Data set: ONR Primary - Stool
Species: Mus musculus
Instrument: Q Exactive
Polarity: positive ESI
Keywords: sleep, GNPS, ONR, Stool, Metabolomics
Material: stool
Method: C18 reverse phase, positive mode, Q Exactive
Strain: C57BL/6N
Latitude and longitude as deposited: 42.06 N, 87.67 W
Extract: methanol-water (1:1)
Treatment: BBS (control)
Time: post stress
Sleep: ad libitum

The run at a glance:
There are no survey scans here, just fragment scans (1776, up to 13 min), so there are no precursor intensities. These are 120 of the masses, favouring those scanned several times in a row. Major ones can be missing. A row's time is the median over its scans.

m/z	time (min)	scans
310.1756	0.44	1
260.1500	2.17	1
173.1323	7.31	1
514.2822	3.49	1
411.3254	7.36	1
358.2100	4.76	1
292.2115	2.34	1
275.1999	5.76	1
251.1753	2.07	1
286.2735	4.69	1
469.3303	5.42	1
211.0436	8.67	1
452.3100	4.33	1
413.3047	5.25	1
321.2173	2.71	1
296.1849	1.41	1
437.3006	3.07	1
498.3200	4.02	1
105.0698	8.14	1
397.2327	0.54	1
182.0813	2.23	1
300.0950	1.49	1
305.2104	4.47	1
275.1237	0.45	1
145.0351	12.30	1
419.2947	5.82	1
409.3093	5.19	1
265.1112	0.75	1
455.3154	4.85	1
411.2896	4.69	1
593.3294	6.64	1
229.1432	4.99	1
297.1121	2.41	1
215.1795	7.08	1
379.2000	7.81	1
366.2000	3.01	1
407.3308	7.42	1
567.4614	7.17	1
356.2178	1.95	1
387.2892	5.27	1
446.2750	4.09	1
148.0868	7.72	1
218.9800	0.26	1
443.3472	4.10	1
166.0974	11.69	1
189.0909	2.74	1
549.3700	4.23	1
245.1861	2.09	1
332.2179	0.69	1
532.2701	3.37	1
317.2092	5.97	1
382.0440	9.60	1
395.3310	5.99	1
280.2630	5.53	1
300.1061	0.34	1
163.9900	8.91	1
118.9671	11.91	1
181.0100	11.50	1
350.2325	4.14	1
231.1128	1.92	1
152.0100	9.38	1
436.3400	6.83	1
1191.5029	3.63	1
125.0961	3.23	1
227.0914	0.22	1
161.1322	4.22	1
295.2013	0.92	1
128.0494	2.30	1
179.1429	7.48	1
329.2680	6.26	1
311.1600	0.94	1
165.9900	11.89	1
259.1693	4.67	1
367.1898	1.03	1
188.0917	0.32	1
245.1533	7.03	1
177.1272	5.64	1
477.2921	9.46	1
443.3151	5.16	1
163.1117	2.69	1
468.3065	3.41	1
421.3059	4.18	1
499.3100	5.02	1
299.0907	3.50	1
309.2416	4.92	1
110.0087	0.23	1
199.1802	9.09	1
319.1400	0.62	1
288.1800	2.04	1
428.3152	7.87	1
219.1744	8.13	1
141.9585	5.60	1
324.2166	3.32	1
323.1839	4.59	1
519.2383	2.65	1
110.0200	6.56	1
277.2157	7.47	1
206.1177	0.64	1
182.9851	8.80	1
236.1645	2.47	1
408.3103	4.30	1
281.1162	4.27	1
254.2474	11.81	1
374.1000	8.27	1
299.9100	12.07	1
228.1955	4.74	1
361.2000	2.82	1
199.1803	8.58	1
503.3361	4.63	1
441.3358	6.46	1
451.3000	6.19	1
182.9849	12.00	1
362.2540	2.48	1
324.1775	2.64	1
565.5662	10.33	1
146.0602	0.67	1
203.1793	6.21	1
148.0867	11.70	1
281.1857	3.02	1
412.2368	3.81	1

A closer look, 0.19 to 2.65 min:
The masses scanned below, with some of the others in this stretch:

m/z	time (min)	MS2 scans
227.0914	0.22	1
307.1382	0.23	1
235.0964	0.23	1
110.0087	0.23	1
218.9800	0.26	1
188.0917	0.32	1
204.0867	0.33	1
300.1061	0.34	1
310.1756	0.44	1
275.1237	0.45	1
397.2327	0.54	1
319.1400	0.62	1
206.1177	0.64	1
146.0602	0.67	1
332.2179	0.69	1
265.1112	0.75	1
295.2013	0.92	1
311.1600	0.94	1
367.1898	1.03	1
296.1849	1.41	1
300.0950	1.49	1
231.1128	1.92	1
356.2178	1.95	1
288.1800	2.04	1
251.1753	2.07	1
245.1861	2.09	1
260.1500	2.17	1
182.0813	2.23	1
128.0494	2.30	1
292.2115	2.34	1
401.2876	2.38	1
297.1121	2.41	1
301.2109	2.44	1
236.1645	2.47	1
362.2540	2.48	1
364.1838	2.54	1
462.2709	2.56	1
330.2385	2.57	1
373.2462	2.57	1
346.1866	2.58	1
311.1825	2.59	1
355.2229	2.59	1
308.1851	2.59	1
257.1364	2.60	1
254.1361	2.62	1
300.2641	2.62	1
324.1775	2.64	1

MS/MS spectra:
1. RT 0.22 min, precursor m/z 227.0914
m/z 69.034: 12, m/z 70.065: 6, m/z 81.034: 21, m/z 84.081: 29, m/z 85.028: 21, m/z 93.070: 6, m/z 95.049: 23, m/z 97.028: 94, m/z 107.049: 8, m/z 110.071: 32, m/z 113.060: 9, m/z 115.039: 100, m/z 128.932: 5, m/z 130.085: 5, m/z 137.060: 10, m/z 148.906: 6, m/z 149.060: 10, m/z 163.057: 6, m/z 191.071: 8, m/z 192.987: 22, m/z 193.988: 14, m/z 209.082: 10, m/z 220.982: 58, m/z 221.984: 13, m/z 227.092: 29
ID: Neutral losses: C5H8O4 to 95.049, C6H10O4 to 81.034. Small ions: 137.060 C8H9O2+, 115.039 C5H7O3+, 113.060 C6H9O2+, 110.071 C5H8N3+, 107.049 C7H7O+, 97.028 C5H5O2+, 95.049 C6H7O+, 93.070 C7H9+, 85.028 C4H5O2+, 84.081 C5H10N+, 81.034 C5H5O+, 70.065 C4H8N+, 69.034 C4H5O+. Formula: undetermined. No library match.

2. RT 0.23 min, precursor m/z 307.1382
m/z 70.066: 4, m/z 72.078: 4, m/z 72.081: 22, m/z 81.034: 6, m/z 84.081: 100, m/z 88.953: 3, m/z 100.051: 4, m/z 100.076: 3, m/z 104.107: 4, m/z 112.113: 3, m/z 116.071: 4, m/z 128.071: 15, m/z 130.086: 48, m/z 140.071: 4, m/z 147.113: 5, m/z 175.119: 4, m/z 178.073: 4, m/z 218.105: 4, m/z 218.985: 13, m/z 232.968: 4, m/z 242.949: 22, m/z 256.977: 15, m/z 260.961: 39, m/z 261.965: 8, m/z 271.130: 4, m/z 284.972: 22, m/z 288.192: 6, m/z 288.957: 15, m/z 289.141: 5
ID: Small ions: 130.086 C6H12NO2+, 128.071 C6H10NO2+, 84.081 C5H10N+, 81.034 C5H5O+, 72.081 C4H10N+. Formula: undetermined. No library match.

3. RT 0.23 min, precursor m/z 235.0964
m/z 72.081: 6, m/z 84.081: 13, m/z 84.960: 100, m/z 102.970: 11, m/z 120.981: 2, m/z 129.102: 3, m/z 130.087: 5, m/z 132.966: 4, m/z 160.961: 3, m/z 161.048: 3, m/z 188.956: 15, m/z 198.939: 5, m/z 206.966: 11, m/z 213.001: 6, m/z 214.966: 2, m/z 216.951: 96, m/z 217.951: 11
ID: Small ions: 84.081 C5H10N+, 72.081 C4H10N+. Formula: undetermined. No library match.

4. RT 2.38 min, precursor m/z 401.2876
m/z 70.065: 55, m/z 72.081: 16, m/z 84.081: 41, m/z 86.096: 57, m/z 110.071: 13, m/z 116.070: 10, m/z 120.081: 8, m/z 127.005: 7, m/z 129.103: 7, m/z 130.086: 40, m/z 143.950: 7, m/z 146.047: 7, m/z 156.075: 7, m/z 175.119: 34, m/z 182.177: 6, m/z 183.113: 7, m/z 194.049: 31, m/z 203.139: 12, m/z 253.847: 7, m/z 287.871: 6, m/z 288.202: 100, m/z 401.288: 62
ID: Likely isoleucylleucylarginine, CCC(C)C(N)C(=O)NC(CC(C)C)C(=O)NC(CCCN=C(N)N)C(=O)O or a close isomer (C18H36N6O4, [M+H]+). A better scan would help confirm this. (p = 0.72).
Annotated peaks: 70.065: C4H8N+ | 72.081: C4H10N+ | 84.081: C5H10N+ | 86.096: C5H12N+ | 110.071: C5H8N3+ | 116.070: C5H10NO2+ | 120.081: C8H10N+ | 129.103: C6H13N2O+ | 130.086: C6H12NO2+ | 175.119: C6H15N4O2+ | 183.113: C9H15N2O2+ | 203.139: C9H19N2O3+ (C9H18N4O lost) | 288.202: C12H26N5O3+ (C6H11NO lost) | 401.288: precursor

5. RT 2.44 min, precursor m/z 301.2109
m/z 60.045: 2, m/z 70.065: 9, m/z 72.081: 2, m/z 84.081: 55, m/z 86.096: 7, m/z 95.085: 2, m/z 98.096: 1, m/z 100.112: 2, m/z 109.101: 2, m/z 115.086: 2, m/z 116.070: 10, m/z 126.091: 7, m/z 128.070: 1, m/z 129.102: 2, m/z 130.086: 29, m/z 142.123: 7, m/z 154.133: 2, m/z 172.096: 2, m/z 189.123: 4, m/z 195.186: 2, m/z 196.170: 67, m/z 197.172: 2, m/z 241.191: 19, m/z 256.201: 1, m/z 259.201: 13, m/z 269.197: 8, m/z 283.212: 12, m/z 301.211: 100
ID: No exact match. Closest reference: a known compound, CCC=CCCCNCCCCC(NC(C)=O)C(=O)O ([M+H]+ 285.2173), shifted by +15.9949 (+O). 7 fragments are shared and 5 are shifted. Ion C15H29N2O4+, neutral C15H28N2O4. The link is tentative.
Annotated peaks: 84.081: C5H10N+ | 86.096: C5H12N+ | 98.096: C6H12N+ | 126.091: C7H12NO+ (C8H17NO3 lost) | 129.102: C6H13N2O+ (C9H16O3 lost) | 130.086: C6H12NO2+ (C9H17NO2 lost) | 172.096: C8H14NO3+ (C7H15NO lost) | 196.170: C12H22NO+ (C3H7NO3 lost) | 241.191: C13H25N2O2+ (C2H4O2 lost) | 259.201: C13H27N2O3+ (C2H2O lost) | 301.211: precursor

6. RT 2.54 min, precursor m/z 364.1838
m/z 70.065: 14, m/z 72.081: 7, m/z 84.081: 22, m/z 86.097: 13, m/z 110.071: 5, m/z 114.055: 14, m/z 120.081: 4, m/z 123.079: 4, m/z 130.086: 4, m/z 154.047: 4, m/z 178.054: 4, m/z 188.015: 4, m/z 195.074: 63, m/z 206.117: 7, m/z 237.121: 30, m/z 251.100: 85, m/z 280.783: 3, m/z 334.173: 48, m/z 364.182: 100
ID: Ion C16H27N3NaO5+, likely [M+Na]+ of C16H27N3O5; structure open. Another ion of the same compound would help confirm this. (p = 0.91).
Annotated peaks: 70.065: C4H8N+ | 72.081: C4H10N+ | 84.081: C5H10N+ | 86.097: C5H12N+ | 110.071: C5H8N3+ | 114.055: C5H8NO2+ | 120.081: C8H10N+ | 130.086: C6H12NO2+ | 154.047: C5H9NNaO3+ | 195.074: C7H12N2NaO3+ (C9H15NO2 lost) | 206.117: C12H16NO2+ (C4H11N2NaO3 lost) | 237.121: C10H18N2NaO3+ (C6H9NO2 lost) | 251.100: C10H16N2NaO4+ (C6H11NO lost) | 334.173: C15H25N3NaO4+ (CH2O lost) | 364.182: precursor

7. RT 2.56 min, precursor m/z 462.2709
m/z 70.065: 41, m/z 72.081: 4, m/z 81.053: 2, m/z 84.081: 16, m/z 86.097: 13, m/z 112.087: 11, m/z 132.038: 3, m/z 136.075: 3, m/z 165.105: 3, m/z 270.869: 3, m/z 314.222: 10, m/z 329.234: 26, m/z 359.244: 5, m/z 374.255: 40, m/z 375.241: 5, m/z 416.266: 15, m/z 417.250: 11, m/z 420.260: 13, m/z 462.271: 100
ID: Ion formula probably C23H36N5O5+. A better scan would help confirm this. (p = 0.77).
Annotated peaks: 70.065: C4H8N+ | 72.081: C4H10N+ | 84.081: C5H10N+ | 86.097: C5H12N+ | 112.087: C5H10N3+ | 136.075: C8H10NO+ | 314.222: C19H28N3O+ (C4H8N2O4 lost) | 329.234: C19H29N4O+ (C4H7NO4 lost) | 359.244: C20H31N4O2+ (C3H5NO3 lost) | 374.255: C20H32N5O2+ (C3H4O3 lost) | 416.266: C22H34N5O3+ (CH2O2 lost) | 417.250: C22H33N4O4+ (CH3NO lost) | 420.260: C21H34N5O4+ (C2H2O lost) | 462.271: precursor

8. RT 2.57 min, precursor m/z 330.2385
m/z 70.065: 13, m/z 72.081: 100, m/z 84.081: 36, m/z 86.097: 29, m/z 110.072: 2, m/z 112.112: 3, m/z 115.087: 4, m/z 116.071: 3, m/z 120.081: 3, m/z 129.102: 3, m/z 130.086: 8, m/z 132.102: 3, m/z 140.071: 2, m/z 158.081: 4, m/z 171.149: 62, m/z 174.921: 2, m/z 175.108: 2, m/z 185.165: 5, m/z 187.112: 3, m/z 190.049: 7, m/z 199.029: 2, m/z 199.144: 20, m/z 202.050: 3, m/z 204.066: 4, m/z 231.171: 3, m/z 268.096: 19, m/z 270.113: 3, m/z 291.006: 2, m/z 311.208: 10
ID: Ion C16H32N3O4+, likely [M+H]+ of C16H31N3O4; structure open. (p = 0.94).
Chance of each structure for C16H31N3O4 [M+H]+: Val-Val-Leu, CC(C)CC(NC(=O)C(NC(=O)C(N)C(C)C)C(C)C)C(=O)O 29% | Val-Val-Ile, CCC(C)C(NC(=O)C(NC(=O)C(N)C(C)C)C(C)C)C(=O)O 18% | something else 53%
Annotated peaks: 70.065: C4H8N+ | 72.081: C4H10N+ | 84.081: C5H10N+ | 86.097: C5H12N+ | 115.087: C5H11N2O+ | 130.086: C6H12NO2+ | 171.149: C9H19N2O+ (C7H13NO3 lost) | 185.165: C10H21N2O+ (C6H11NO3 lost) | 199.144: C10H19N2O2+ (C6H13NO2 lost)

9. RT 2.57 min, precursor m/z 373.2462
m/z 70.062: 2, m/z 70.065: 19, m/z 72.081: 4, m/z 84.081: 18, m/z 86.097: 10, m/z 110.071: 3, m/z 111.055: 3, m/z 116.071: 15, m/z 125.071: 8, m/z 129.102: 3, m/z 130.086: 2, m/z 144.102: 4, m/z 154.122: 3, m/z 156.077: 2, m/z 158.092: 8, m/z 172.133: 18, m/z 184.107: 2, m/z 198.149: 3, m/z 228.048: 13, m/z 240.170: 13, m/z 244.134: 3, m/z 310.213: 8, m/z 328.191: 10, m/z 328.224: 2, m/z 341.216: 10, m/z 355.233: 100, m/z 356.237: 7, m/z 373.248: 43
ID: Ion formula probably C22H33N2O3+.

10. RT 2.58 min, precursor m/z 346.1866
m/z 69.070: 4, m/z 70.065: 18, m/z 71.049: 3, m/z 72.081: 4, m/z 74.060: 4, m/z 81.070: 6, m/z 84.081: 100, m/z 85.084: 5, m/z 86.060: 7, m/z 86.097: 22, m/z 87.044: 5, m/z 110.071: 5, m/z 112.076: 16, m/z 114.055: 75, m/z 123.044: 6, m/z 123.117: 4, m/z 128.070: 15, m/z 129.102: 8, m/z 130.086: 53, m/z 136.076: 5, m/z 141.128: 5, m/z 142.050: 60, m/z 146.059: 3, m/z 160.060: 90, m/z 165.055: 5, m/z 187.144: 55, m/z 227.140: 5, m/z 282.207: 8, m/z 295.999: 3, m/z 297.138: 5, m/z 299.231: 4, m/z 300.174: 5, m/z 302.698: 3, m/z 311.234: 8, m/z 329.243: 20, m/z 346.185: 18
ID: Small ions: 160.060 C6H10NO4+, 142.050 C6H8NO3+, 141.128 C9H17O+, 136.076 C8H10NO+, 130.086 C6H12NO2+, 123.044 C7H7O2+, 114.055 C5H8NO2+, 112.076 C6H10NO+, 86.097 C5H12N+, 86.060 C4H8NO+, 84.081 C5H10N+, 81.070 C6H9+, 70.065 C4H8N+. Formula: undetermined. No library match.

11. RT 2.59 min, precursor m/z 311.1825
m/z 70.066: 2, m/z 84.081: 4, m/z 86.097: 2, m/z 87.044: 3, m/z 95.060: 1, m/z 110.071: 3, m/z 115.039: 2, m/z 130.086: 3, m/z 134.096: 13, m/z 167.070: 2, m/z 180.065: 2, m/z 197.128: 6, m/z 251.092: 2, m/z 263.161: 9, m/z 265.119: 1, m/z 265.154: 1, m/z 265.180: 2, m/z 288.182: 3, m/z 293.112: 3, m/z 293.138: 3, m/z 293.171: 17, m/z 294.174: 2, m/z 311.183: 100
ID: Formula only (level 4): C13H22N6O3, [M+H]+.
Annotated peaks: 70.066: C4H8N+ | 84.081: C5H10N+ | 86.097: C5H12N+ | 87.044: C4H7O2+ | 110.071: C5H8N3+ | 115.039: C5H7O3+ (C8H16N6 lost) | 130.086: C6H12NO2+ (C7H11N5O lost) | 134.096: C9H12N+ (C4H11N5O3 lost) | 167.070: C9H11O3+ (C4H12N6 lost) | 180.065: C9H10NO3+ (C4H13N5 lost) | 197.128: C10H17N2O2+ (C3H6N4O lost) | 263.161: C12H19N6O+ (CH4O2 lost) | 293.171: C13H21N6O2+ (H2O lost) | 311.183: precursor

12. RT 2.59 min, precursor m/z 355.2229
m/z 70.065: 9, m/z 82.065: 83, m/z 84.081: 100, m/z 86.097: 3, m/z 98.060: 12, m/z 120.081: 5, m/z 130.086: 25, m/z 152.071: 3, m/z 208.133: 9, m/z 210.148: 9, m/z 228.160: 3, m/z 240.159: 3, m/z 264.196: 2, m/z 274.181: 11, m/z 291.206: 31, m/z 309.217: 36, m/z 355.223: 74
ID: Ion formula probably C18H31N2O5+. A better scan would help confirm this. (p = 0.80).
Annotated peaks: 70.065: C4H8N+ | 82.065: C5H8N+ | 84.081: C5H10N+ | 98.060: C5H8NO+ | 120.081: C8H10N+ | 130.086: C6H12NO2+ | 208.133: C12H18NO2+ (C6H13NO3 lost) | 210.148: C12H20NO2+ (C6H11NO3 lost) | 291.206: C17H27N2O2+ (CH2O2 + H2O lost) | 309.217: C17H29N2O3+ (CH2O2 lost) | 355.223: precursor

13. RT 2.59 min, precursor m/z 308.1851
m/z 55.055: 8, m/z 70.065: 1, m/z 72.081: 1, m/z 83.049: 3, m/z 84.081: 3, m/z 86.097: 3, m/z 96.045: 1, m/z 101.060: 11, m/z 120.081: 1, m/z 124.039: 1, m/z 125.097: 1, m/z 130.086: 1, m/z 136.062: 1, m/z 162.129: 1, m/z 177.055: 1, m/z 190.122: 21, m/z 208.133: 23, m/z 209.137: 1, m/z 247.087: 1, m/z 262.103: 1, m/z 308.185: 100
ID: Ion formula probably C17H26NO4+. (p = 0.77).
Annotated peaks: 55.055: C4H7+ | 83.049: C5H7O+ | 84.081: C5H10N+ | 86.097: C5H12N+ | 101.060: C5H9O2+ | 177.055: C10H9O3+ (C7H17NO lost) | 190.122: C12H16NO+ (C5H10O3 lost) | 208.133: C12H18NO2+ (C5H8O2 lost) | 308.185: precursor

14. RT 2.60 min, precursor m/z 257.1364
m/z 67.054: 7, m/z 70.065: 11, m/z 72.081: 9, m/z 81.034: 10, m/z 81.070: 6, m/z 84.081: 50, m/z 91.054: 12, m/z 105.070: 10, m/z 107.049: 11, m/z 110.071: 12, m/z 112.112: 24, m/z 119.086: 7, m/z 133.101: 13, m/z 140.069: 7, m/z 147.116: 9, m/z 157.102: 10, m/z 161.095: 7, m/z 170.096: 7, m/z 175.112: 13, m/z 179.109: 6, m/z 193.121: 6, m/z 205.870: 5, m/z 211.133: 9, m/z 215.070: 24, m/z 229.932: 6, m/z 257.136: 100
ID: Ion formula probably C16H18NO2+. The selected precursor is its M+1 isotope peak. (p = 0.59)

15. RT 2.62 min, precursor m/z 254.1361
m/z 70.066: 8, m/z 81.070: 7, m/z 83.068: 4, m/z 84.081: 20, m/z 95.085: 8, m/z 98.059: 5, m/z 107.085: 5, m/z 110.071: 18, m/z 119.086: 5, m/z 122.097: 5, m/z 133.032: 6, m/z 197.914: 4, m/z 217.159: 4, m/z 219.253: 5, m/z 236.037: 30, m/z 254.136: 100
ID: Ion C11H21NNaO4+, likely [M+Na]+ of C11H21NO4; structure open. Another ion of the same compound would help confirm this. (p = 0.88).
Annotated peaks: 70.066: C4H8N+ (C7H13NaO4 lost) | 81.070: C6H9+ (C5H12NNaO4 lost) | 84.081: C5H10N+ (C6H11NaO4 lost) | 95.085: C7H11+ (C4H10NNaO4 lost) | 98.059: C5H8NO+ (C6H13NaO3 lost) | 107.085: C8H11+ | 119.086: C9H11+ | 122.097: C8H12N+ | 254.136: precursor

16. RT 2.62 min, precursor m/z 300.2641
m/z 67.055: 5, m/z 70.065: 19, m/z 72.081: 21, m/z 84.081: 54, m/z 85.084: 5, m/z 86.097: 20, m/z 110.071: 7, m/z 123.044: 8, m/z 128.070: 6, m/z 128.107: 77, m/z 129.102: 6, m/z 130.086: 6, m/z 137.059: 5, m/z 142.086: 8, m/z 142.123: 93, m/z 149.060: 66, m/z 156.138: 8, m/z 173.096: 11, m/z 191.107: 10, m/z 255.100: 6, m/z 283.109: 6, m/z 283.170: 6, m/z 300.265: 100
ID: Small ions: 142.123 C8H16NO+, 142.086 C7H12NO2+, 130.086 C6H12NO2+, 129.102 C6H13N2O+, 128.107 C7H14NO+, 128.070 C6H10NO2+, 86.097 C5H12N+, 84.081 C5H10N+, 72.081 C4H10N+, 70.065 C4H8N+, 67.055 C5H7+. Candidate ion formulas, none certain: C16H34N3O2+ 0.46. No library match.

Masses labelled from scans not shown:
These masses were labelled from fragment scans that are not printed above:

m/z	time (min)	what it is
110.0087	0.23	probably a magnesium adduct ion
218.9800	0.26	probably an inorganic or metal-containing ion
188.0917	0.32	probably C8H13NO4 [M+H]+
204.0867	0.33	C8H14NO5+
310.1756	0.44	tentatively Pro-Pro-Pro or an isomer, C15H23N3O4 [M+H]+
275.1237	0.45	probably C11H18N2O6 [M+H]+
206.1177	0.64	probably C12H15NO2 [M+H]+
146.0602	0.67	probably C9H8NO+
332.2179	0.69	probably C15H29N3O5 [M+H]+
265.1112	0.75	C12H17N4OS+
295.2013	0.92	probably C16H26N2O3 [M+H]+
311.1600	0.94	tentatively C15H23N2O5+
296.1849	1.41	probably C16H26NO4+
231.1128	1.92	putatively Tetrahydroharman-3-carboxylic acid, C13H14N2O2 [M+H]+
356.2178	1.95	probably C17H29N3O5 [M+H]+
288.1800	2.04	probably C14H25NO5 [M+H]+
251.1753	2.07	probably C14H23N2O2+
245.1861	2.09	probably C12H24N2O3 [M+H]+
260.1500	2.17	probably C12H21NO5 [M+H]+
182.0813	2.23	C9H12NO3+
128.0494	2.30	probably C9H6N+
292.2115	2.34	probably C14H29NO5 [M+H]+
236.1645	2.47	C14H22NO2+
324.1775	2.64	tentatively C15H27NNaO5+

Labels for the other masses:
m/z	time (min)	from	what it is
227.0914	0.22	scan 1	unknown
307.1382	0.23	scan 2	unknown
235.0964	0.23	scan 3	unknown
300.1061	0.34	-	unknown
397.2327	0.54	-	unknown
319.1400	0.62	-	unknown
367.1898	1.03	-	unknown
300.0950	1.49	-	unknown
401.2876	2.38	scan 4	likely isoleucylleucylarginine or an isomer, C18H36N6O4 [M+H]+
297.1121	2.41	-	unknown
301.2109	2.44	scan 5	probably C15H28N2O4 [M+H]+
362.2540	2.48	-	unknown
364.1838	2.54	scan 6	probably C16H27N3O5 [M+Na]+
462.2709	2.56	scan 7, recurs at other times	tentatively C23H36N5O5+ (perhaps background, or a peak's tail)
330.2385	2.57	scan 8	probably C16H31N3O4 [M+H]+
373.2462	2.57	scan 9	tentatively C22H33N2O3+
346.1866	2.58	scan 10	unknown
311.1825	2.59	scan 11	probably C13H22N6O3 [M+H]+
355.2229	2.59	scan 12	tentatively C18H31N2O5+
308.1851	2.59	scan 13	tentatively C17H26NO4+
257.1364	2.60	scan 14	perhaps an isotope peak of C16H18NO2+
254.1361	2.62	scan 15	probably C11H21NO4 [M+Na]+
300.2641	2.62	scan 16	unknown